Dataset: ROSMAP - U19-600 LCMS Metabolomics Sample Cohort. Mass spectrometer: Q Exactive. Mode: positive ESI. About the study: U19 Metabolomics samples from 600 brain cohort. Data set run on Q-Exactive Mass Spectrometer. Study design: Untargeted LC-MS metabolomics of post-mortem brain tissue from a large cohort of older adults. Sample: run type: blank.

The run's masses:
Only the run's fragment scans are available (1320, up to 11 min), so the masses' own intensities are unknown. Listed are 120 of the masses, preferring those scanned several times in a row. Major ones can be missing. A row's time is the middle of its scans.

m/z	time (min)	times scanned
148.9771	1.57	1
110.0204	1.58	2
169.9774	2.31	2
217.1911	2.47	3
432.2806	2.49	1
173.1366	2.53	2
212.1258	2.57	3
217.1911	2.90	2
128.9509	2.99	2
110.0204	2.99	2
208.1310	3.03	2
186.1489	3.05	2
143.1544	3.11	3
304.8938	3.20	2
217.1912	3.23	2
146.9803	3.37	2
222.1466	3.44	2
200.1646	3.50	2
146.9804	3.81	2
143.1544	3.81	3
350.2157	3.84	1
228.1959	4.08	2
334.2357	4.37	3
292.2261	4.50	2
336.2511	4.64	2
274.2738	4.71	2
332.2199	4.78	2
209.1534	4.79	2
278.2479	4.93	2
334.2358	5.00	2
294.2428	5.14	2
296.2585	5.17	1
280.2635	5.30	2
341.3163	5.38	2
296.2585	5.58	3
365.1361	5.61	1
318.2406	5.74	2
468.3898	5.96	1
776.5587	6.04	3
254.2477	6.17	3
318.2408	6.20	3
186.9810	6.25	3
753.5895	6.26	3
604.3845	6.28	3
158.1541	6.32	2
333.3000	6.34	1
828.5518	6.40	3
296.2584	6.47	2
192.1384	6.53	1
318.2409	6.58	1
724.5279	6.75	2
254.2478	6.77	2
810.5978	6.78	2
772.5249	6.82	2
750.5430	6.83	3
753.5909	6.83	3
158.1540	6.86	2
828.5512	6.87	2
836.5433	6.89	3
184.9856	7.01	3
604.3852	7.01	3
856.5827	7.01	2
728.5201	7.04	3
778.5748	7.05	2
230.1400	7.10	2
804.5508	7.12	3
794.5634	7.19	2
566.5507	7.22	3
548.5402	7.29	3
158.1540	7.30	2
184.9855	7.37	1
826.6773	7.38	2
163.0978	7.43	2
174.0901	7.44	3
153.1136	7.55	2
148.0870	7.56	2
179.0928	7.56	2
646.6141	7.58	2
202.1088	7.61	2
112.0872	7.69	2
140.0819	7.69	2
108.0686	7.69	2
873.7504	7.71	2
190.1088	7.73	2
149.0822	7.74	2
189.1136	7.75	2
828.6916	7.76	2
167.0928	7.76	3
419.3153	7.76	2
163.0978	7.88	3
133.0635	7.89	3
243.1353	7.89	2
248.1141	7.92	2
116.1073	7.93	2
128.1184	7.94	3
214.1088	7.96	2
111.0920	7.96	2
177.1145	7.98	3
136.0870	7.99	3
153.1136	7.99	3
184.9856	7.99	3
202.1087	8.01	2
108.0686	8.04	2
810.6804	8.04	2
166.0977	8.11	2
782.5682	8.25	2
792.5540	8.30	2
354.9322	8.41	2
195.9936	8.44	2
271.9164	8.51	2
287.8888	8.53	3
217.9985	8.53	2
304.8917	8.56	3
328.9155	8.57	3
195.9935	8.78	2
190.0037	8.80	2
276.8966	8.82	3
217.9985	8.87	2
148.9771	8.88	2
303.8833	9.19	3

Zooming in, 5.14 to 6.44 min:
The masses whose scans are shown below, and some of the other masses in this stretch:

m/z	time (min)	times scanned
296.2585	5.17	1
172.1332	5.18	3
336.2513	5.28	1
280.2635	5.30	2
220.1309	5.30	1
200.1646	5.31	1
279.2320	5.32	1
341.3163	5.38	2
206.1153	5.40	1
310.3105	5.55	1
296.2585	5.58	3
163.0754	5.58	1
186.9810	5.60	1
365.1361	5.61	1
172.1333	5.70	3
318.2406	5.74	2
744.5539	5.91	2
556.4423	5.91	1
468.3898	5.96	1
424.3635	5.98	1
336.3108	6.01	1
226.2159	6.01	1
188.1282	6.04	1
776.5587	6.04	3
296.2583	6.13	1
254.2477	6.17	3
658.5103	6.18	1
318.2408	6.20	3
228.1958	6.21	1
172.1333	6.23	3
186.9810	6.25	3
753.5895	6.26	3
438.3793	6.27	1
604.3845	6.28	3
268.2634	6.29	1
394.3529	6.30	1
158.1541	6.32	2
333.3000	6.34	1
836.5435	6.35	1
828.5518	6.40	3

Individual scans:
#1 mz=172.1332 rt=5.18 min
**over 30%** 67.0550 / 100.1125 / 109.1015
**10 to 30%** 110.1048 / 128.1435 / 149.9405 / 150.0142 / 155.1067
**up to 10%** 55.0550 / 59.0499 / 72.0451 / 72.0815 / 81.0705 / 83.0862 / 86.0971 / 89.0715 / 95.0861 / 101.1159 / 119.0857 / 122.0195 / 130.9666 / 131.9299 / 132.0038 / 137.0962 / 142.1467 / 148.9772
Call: The ion is C9H18NO2+.

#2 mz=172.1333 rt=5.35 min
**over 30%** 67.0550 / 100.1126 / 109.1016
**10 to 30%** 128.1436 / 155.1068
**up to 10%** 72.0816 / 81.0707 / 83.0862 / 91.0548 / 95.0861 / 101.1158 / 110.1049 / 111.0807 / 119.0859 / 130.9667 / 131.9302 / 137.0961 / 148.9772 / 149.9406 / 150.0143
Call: The ion is C9H18NO2+.

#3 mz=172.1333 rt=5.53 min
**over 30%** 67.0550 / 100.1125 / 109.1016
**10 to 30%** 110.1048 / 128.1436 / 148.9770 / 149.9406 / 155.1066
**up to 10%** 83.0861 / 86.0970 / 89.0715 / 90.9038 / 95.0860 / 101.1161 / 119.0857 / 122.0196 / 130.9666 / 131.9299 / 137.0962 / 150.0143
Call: The ion is C9H18NO2+.

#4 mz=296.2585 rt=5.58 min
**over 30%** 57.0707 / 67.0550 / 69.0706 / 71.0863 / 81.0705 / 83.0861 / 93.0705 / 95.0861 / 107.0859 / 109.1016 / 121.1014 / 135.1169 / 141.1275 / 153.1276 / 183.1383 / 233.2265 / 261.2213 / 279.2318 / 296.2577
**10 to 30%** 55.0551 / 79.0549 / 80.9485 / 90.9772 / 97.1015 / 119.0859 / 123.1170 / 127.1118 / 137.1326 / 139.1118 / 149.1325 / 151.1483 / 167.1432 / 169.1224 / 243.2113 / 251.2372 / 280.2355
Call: The ion is C18H34NO2+.

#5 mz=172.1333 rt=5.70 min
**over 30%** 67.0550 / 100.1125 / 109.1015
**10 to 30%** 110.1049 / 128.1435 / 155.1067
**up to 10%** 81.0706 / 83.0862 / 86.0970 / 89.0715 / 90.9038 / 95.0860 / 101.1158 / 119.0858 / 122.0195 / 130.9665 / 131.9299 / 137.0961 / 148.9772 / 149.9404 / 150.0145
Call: The ion is C9H18NO2+.

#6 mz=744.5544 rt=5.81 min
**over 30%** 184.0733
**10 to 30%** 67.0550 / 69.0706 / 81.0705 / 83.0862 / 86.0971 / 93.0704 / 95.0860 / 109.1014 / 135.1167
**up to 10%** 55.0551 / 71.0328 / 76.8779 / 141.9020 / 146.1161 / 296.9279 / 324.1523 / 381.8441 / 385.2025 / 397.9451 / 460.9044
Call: The ion is C41H79NO8P+.

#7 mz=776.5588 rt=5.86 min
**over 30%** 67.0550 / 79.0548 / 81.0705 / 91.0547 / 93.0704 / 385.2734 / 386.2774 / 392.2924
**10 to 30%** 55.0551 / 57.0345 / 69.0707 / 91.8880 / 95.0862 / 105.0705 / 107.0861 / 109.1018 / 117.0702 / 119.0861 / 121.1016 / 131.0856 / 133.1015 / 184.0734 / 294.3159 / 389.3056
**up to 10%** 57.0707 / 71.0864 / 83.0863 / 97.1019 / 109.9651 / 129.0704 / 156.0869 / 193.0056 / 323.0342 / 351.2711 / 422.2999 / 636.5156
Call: The ion is C45H79NO7P+.

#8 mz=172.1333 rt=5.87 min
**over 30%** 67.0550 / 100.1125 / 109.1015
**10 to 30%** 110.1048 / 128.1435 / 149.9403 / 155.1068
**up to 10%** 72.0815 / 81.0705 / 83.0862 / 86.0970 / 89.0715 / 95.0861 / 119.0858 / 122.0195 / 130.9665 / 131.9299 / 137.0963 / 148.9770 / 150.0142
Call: The ion is C9H18NO2+.

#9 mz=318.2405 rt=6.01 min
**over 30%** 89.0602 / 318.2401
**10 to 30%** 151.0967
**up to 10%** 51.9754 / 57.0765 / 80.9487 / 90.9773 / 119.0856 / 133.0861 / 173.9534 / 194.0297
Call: The ion is C18H33NNaO2+. Another ion of the same compound would help confirm this.

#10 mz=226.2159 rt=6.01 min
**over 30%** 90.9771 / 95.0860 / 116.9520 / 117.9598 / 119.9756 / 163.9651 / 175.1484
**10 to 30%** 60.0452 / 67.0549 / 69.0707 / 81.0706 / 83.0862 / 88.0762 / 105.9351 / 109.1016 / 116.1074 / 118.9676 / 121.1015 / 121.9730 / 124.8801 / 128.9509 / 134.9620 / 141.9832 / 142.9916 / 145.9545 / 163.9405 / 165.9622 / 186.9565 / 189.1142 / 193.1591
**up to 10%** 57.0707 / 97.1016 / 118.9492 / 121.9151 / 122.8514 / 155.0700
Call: The ion is C14H28NO+. May be an in-source fragment. Much of the strong signal is not assigned to this ion.

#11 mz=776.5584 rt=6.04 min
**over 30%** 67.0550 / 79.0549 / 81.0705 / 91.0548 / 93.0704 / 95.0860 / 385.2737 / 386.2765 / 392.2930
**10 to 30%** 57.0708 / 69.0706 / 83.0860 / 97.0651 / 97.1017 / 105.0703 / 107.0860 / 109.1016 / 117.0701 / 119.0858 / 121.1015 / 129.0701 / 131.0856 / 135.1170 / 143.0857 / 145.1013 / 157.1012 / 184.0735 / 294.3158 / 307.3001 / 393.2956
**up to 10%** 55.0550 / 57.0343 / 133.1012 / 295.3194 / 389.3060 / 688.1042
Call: The ion is C45H79NO7P+. Class: Glycerophospholipids.

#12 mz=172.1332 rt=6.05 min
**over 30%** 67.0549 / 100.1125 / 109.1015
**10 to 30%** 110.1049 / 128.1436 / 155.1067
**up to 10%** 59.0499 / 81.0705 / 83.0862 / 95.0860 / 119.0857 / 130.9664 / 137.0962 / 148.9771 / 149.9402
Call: The ion is C9H18NO2+.

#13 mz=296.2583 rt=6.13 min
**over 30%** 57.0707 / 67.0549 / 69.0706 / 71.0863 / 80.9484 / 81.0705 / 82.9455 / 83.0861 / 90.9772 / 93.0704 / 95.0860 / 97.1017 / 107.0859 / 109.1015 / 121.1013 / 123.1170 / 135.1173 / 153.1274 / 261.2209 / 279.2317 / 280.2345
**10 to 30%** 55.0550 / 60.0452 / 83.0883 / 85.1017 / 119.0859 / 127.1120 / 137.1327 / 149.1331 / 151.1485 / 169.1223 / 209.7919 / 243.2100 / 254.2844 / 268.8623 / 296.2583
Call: The ion is C18H34NO2+.

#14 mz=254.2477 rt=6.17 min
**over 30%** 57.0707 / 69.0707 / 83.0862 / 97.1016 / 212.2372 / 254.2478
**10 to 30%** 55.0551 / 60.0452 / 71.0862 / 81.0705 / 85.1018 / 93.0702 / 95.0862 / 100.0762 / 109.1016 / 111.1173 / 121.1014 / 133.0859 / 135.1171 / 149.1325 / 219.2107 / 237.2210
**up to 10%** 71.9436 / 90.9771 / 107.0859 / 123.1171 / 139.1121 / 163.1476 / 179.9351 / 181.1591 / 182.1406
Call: The ion is C16H32NO+.

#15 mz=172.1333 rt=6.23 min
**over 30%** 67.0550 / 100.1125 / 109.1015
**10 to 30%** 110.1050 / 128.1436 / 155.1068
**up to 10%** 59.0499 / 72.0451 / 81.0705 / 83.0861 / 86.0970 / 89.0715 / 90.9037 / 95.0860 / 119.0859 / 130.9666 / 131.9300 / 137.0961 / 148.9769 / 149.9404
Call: The ion is C9H18NO2+.

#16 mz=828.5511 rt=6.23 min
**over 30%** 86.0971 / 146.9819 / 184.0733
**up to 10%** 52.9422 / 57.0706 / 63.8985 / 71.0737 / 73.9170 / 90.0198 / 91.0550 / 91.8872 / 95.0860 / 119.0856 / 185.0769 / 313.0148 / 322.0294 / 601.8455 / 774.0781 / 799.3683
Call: The ion is C46H80NNaO8P+. Another ion of the same compound would help confirm this.

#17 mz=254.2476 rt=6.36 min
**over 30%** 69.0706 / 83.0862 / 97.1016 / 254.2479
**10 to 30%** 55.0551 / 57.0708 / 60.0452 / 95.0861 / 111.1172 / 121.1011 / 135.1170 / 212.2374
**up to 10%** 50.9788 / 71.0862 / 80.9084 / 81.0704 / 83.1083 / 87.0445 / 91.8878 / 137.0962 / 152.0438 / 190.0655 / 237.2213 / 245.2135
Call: The ion is C16H32NO+.

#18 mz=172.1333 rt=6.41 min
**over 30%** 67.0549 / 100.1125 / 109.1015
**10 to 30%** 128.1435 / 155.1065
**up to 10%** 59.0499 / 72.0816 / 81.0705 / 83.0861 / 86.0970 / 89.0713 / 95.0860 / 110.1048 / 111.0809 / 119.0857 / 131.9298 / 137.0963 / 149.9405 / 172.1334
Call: The ion is C9H18NO2+.

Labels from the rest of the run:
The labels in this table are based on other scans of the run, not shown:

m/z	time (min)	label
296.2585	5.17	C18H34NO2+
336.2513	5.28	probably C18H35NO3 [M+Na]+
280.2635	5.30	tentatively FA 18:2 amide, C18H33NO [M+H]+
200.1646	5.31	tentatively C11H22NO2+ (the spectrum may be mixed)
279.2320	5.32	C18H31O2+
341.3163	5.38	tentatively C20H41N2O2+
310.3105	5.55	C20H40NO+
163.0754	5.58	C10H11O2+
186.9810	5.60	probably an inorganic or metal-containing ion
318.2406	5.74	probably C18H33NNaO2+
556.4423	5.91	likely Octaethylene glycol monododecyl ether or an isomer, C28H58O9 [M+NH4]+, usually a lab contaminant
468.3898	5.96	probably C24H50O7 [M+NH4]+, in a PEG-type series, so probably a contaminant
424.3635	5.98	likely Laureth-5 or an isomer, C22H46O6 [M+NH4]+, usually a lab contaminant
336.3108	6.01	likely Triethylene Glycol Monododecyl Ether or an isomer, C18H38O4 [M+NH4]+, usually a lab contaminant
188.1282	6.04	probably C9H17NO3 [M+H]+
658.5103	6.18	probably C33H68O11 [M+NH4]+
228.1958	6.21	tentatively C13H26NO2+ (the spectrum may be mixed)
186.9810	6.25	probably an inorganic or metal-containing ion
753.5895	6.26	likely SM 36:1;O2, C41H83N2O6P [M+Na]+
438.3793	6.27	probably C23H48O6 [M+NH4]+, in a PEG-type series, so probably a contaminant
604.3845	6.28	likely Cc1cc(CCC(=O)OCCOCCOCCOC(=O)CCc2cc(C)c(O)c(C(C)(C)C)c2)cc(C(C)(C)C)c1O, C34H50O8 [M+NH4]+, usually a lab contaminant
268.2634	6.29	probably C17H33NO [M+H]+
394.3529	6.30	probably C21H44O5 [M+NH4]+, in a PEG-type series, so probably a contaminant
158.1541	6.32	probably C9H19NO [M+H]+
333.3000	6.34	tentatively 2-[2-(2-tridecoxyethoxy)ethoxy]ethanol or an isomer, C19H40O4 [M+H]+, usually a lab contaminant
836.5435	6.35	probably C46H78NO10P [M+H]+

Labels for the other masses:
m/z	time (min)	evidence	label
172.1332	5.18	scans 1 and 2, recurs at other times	C9H18NO2+ (perhaps background, or a peak's tail)
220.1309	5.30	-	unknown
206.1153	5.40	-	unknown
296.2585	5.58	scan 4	C18H34NO2+
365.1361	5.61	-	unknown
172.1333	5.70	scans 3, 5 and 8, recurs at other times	C9H18NO2+ (perhaps background, or a peak's tail)
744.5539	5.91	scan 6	C41H79NO8P+
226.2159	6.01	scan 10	probably C14H28NO+ (the spectrum may be mixed)
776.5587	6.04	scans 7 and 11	C45H79NO7P+
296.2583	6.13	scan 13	C18H34NO2+
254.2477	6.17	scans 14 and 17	C16H32NO+
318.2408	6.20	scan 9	probably C18H33NNaO2+
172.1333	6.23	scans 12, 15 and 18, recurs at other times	C9H18NO2+ (perhaps background, or a peak's tail)
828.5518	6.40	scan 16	probably C46H80NNaO8P+